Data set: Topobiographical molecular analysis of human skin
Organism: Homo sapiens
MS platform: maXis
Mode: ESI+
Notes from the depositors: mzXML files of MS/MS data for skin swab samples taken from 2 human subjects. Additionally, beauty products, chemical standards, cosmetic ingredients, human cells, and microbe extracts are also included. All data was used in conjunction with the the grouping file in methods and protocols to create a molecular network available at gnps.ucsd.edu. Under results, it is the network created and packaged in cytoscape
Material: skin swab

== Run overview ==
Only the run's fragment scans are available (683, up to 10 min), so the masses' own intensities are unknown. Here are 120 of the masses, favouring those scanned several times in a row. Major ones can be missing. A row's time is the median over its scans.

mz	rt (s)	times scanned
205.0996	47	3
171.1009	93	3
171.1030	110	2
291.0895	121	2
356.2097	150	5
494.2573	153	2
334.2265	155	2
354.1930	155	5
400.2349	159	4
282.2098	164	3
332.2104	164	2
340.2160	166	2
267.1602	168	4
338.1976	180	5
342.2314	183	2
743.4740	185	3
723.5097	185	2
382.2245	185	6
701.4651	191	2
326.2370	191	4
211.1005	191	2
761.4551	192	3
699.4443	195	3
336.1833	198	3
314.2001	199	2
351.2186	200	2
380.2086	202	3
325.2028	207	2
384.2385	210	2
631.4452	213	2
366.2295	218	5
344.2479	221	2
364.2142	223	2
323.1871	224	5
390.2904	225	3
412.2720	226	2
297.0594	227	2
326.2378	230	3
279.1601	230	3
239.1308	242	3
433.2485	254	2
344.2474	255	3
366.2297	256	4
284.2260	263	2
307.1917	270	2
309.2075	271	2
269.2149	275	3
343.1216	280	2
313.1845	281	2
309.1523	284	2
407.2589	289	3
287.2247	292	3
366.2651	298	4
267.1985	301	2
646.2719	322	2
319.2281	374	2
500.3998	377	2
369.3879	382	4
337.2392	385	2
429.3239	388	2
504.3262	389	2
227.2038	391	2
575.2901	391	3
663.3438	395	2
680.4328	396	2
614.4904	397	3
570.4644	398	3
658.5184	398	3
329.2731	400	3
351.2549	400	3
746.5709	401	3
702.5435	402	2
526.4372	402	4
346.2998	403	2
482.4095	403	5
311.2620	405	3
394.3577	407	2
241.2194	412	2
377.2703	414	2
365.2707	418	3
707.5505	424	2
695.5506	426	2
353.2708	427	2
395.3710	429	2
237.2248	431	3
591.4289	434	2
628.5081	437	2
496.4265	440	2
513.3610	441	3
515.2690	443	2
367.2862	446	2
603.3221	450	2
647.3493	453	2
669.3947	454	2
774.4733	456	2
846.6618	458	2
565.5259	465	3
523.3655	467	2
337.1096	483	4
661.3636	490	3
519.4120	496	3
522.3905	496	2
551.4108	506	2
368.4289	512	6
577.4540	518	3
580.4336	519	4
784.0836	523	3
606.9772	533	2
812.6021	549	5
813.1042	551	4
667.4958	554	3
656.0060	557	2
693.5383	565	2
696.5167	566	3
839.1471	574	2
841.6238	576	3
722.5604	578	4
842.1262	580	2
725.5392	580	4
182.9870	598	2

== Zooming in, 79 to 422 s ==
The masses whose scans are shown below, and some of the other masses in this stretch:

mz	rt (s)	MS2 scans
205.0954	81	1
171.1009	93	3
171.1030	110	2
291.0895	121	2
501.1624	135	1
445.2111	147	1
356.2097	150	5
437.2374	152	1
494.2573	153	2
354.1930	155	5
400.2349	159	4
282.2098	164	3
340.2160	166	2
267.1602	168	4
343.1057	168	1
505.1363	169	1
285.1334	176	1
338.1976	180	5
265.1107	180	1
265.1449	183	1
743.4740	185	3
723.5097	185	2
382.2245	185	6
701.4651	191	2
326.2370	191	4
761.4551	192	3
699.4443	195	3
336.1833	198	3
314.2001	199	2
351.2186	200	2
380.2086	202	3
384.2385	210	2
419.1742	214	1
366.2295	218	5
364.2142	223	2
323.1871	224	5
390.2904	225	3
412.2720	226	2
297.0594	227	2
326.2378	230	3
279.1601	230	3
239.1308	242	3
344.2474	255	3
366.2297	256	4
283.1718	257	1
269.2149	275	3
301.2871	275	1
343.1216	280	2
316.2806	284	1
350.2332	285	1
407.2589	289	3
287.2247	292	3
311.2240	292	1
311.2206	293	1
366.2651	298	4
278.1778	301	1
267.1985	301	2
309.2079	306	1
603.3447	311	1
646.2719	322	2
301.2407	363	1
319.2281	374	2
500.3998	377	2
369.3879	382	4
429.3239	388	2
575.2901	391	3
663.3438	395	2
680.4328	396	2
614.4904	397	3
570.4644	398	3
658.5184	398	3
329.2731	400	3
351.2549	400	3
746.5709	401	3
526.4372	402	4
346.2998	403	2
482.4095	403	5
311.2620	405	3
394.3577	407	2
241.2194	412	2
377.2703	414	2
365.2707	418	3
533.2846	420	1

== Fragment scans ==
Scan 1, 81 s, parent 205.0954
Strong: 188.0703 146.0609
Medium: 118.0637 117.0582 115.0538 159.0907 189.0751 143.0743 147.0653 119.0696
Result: Likely Tryptophan, NC(Cc1c[nH]c2ccccc12)C(=O)O (C11H12N2O2, [M+H]+). (p = 0.89). Class: Indoles and derivatives.
Peak assignments:
- 188.0703: C11H10NO2+ (loss of NH3)
- 159.0907: C10H11N2+ tryptophan immonium
- 146.0609: C9H8NO+ (loss of C2H5NO)
- 118.0637: C8H8N+ (piece *c1c[nH]c2ccccc12)
- 115.0538: C9H7+ (loss of C2H6N2O2)
Chance of each structure for C11H12N2O2 [M+H]+:
- Tryptophan, NC(Cc1c[nH]c2ccccc12)C(=O)O, p=0.89
- not listed, p=0.11

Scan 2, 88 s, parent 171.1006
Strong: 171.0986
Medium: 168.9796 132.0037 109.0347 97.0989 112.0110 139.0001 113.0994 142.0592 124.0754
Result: Ion formula probably C9H15O3+. May be an in-source fragment.

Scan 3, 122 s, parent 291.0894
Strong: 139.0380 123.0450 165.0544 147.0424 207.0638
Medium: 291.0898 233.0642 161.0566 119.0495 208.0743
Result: Likely epicatechin, Oc1cc(O)c2c(c1)OC(c1ccc(O)c(O)c1)C(O)C2 (C15H14O6, [M+H]+). (p = 0.80).
Peak assignments:
- 207.0638: C11H11O4+ (loss of C4H4O2)
- 165.0544: C9H9O3+
- 147.0424: C9H7O2+
- 139.0380: C7H7O3+
- 123.0450: C7H7O2+
- 119.0495: C8H7O+
Chance of each structure for C15H14O6 [M+H]+:
- epicatechin, Oc1cc(O)c2c(c1)OC(c1ccc(O)c(O)c1)C(O)C2, p=0.80
- not listed, p=0.20

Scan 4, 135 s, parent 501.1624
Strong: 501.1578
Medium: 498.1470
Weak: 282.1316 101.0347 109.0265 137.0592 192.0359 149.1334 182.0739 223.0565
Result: Ion formula probably C20H30NaO13+. This ion alone may not settle the call. (p = 0.56).
Peak assignments:
- 501.1578: precursor
- 149.1334: C11H17+
- 137.0592: C8H9O2+

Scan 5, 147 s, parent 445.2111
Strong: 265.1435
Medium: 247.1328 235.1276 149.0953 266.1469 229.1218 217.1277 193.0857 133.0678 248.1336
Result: Ion C21H33O10+, likely [M+H]+ of C21H32O10; structure open. (p = 0.81).
Peak assignments:
- 265.1435: C15H21O4+
- 247.1328: C15H19O3+
- 229.1218: C15H17O2+
- 193.0857: C11H13O3+
- 149.0953: C10H13O+
Chance of each structure for C21H32O10 [M+H]+:
- dihydrophaseic acid 4-O-glucoside, CC(C=CC1(O)C2(C)COC1(C)CC(OC1OC(CO)C(O)C(O)C1O)C2)=CC(=O)O, p=0.45
- not listed, p=0.55

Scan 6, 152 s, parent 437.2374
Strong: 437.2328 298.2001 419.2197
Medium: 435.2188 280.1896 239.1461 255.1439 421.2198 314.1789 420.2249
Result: Ion formula probably C18H38NaO10+. This ion alone may not settle the call.

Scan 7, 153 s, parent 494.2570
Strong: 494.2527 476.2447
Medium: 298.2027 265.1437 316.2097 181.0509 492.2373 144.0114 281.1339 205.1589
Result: Ion formula probably C20H41NNaO11+. This ion alone may not settle the call. (p = 0.77).
Peak assignments:
- 494.2527: precursor
- 476.2447: C20H39NNaO10+ (loss of H2O)
- 265.1437: C15H21O4+
- 205.1589: C14H21O+

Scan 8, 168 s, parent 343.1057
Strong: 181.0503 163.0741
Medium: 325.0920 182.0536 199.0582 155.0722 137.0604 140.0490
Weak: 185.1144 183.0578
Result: Ion formula probably C15H19O9+. (p = 0.67).
Peak assignments:
- 325.0920: C15H17O8+ (loss of H2O)
- 199.0582: C9H11O5+
- 181.0503: C9H9O4+
- 163.0741: C10H11O2+
- 137.0604: C8H9O2+

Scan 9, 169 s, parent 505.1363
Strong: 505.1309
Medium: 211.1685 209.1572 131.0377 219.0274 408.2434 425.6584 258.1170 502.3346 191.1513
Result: Ion formula probably C22H26NaO12+. This ion alone may not settle the call.

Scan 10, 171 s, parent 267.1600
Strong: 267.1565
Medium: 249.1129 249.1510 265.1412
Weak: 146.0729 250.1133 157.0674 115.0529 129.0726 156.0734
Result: Ion formula probably C15H23O4+. This scan alone may not settle the call.

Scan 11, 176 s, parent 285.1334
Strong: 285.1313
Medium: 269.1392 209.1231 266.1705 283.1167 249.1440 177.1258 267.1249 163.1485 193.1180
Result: Ion formula probably C12H22NaO6+. This ion alone may not settle the call.

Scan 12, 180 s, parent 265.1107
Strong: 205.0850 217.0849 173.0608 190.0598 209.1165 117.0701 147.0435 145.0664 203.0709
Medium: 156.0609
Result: Likely metal adduct ion. (p = 0.55)

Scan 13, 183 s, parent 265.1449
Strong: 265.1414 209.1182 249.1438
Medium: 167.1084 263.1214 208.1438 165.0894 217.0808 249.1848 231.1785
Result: Ion formula probably C15H21O4+.

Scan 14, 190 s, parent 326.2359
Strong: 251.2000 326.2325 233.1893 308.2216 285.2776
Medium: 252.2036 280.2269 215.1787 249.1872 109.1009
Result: Ion formula probably C18H32NO4+. (p = 0.80).
Peak assignments:
- 326.2325: precursor
- 308.2216: C18H30NO3+ (loss of H2O)
- 280.2269: C17H30NO2+ (loss of CH2O2)
- 251.2000: C16H27O2+ (loss of C2H5NO2)
- 233.1893: C16H25O+ (loss of C2H7NO3)
- 215.1787: C16H23+
- 109.1009: C8H13+

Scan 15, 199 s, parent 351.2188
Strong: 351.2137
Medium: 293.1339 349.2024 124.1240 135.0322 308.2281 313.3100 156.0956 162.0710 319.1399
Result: Ion formula probably C20H31O5+. This scan alone may not settle the call.

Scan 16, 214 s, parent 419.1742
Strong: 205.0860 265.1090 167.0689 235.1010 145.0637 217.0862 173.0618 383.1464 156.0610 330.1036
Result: Likely metal adduct ion. (p = 0.55)

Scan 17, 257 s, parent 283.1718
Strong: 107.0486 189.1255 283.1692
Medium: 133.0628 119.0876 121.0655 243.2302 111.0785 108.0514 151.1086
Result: Ion formula probably C19H23O2+. This scan alone may not settle the call. (p = 0.77).
Peak assignments:
- 283.1692: precursor
- 189.1255: C13H17O+ (loss of C6H6O)
- 133.0628: C9H9O+
- 121.0655: C8H9O+
- 111.0785: C7H11O+
- 107.0486: C7H7O+

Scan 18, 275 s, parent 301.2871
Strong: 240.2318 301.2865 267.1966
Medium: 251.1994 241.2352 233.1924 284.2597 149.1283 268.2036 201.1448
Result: Ion C17H37N2O2+, likely [M+H]+ of C17H36N2O2; structure open. This scan alone may not settle the call. (p = 0.87).
Peak assignments:
- 301.2865: precursor
- 284.2597: C17H34NO2+ (loss of NH3)
- 240.2318: C15H30NO+ (loss of C2H7NO)
- 149.1283: C6H17N2O2+
Chance of each structure for C17H36N2O2 [M+H]+:
- lauramidopropyl dimethylamine oxide, CCCCCCCCCCCC(=O)NCCC[N+](C)(C)[O-], p=0.40
- not listed, p=0.60

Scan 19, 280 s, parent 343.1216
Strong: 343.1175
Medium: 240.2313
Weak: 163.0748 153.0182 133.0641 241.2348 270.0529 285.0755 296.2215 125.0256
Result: Reads as calcium adduct ion (CaC18H23O4+). (p = 0.66)

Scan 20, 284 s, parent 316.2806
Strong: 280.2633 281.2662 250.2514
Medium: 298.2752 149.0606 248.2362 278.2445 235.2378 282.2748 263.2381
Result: Ion formula probably C18H38NO3+. This scan alone may not settle the call. (p = 0.72).
Peak assignments:
- 298.2752: C18H36NO2+ (loss of H2O)
- 280.2633: C18H34NO+ (loss of 2 H2O)
- 263.2381: C18H31O+ (loss of 2 H2O + NH3)
- 250.2514: C17H32N+
- 248.2362: C17H30N+

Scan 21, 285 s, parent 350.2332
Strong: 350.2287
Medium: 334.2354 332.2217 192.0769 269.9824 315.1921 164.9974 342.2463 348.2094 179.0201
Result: Ion formula probably C20H32NO4+.

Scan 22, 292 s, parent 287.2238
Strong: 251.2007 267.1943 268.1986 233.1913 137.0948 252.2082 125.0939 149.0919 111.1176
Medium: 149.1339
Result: Ion formula probably C16H31O4+.

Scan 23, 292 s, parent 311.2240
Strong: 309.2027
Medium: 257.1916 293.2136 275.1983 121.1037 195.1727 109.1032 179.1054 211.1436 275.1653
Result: Ion formula probably C18H31O4+. This scan alone may not settle the call.

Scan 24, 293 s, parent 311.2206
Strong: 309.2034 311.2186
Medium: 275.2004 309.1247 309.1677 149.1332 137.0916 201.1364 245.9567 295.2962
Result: Composition C18H31O4+; not identified further. This scan alone may not settle the call.

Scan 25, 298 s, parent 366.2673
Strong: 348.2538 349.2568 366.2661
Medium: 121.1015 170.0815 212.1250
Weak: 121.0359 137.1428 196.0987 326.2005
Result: Ion formula probably C21H36NO4+. (p = 0.56).
Peak assignments:
- 366.2661: precursor
- 348.2538: C21H34NO3+ (loss of H2O)
- 212.1250: C11H18NO3+
- 170.0815: C8H12NO3+
- 121.1015: C9H13+

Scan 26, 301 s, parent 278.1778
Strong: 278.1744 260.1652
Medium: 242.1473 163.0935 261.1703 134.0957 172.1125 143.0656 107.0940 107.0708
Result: Ion formula probably C16H24NO3+. (p = 0.57).
Peak assignments:
- 278.1744: precursor
- 260.1652: C16H22NO2+ (loss of H2O)
- 172.1125: C12H14N+
- 134.0957: C9H12N+
- 107.0708: C4H11O3+

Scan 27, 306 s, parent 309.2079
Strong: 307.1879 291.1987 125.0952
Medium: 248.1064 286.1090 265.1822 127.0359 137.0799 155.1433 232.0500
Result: Ion formula probably C18H29O4+. This scan alone may not settle the call.

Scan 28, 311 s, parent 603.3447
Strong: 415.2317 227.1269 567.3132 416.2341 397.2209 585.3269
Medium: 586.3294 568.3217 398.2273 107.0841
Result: Ion formula probably C30H51O12+.
Peak assignments:
- 585.3269: C30H49O11+ (loss of H2O)
- 567.3132: C30H47O10+ (loss of 2 H2O)
- 415.2317: C21H35O8+
- 397.2209: C21H33O7+
- 227.1269: C12H19O4+
- 107.0841: C8H11+

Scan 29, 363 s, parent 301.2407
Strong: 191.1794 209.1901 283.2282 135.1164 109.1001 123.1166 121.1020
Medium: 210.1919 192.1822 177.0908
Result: Ion C17H33O4+, likely [M+H]+ of C17H32O4; structure open. (p = 0.82). Class: Glycerolipids.
Peak assignments:
- 283.2282: C17H31O3+ (loss of H2O)
- 209.1901: C14H25O+ (loss of C3H8O3)
- 191.1794: C14H23+
- 135.1164: C10H15+
- 123.1166: C9H15+
- 121.1020: C9H13+
- 109.1001: C8H13+

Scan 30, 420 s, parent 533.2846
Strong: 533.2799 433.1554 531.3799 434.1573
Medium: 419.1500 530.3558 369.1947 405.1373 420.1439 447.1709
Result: Ion formula probably C35H37N2O3+. (p = 0.60).
Peak assignments:
- 533.2799: precursor
- 447.1709: C29H23N2O3+ (loss of C6H14)
- 433.1554: C28H21N2O3+
- 369.1947: C25H25N2O+

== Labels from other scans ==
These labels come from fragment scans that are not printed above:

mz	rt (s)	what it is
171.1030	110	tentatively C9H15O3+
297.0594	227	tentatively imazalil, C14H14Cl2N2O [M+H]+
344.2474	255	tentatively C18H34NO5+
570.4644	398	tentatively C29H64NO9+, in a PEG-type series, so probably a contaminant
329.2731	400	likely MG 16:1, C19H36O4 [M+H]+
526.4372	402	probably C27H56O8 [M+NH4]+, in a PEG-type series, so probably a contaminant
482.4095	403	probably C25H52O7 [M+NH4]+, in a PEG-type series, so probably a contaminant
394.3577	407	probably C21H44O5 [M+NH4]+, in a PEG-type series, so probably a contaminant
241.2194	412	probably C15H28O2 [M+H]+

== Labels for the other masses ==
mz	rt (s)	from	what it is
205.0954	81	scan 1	likely Tryptophan, C11H12N2O2 [M+H]+
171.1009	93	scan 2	tentatively C9H15O3+
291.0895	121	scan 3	likely epicatechin, C15H14O6 [M+H]+
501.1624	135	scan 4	tentatively C20H30NaO13+
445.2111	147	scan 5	probably C21H32O10 [M+H]+
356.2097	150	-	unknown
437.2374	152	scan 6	tentatively C18H38NaO10+
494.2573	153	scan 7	tentatively C20H41NNaO11+
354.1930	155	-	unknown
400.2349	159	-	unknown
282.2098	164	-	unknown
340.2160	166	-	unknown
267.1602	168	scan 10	tentatively C15H23O4+
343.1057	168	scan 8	tentatively C15H19O9+
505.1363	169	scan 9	tentatively C22H26NaO12+
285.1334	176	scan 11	tentatively C12H22NaO6+
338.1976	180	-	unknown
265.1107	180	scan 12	probably a metal adduct ion
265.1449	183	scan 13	tentatively C15H21O4+
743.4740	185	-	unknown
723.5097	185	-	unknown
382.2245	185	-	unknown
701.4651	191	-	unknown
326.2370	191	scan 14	tentatively C18H32NO4+
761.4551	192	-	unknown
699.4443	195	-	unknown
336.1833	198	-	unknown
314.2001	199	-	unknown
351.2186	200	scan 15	tentatively C20H31O5+
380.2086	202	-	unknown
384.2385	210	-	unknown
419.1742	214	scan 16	probably a metal adduct ion
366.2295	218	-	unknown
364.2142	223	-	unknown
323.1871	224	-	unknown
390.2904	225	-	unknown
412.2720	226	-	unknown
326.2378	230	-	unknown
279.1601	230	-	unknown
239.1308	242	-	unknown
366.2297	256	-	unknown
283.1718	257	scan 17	tentatively C19H23O2+
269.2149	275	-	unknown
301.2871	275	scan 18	probably C17H36N2O2 [M+H]+
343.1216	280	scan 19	probably a calcium adduct ion
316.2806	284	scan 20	tentatively C18H38NO3+
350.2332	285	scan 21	tentatively C20H32NO4+
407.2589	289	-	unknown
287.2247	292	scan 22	tentatively C16H31O4+
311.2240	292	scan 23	tentatively C18H31O4+
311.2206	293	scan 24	probably C18H31O4+
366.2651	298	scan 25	tentatively C21H36NO4+
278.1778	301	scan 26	tentatively C16H24NO3+
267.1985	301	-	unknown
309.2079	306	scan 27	tentatively C18H29O4+
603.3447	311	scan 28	tentatively C30H51O12+
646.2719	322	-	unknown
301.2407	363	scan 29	probably C17H32O4 [M+H]+
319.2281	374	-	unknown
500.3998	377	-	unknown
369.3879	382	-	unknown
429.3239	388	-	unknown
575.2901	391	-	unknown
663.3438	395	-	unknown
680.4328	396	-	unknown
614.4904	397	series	likely a PEG-type polymer or detergent, one of a series 44.026 Da apart in neutral mass
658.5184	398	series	likely a PEG-type polymer or detergent, one of a series 44.026 Da apart in neutral mass
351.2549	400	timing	probably [M+Na]+ of the molecule that gives 329.2731 (likely MG 16:1)
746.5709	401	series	likely a PEG-type polymer or detergent, one of a series 44.026 Da apart in neutral mass
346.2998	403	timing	probably [M+NH4]+ of the molecule that gives 329.2731 (likely MG 16:1)
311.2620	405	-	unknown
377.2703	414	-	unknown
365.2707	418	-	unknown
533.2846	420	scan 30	tentatively C35H37N2O3+

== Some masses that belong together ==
- At 400 s, 3 masses probably come from one molecule, likely MG 16:1 (C19H36O4): 329.2731 [M+H]+, 351.2549 [M+Na]+ and 346.2998 [M+NH4]+.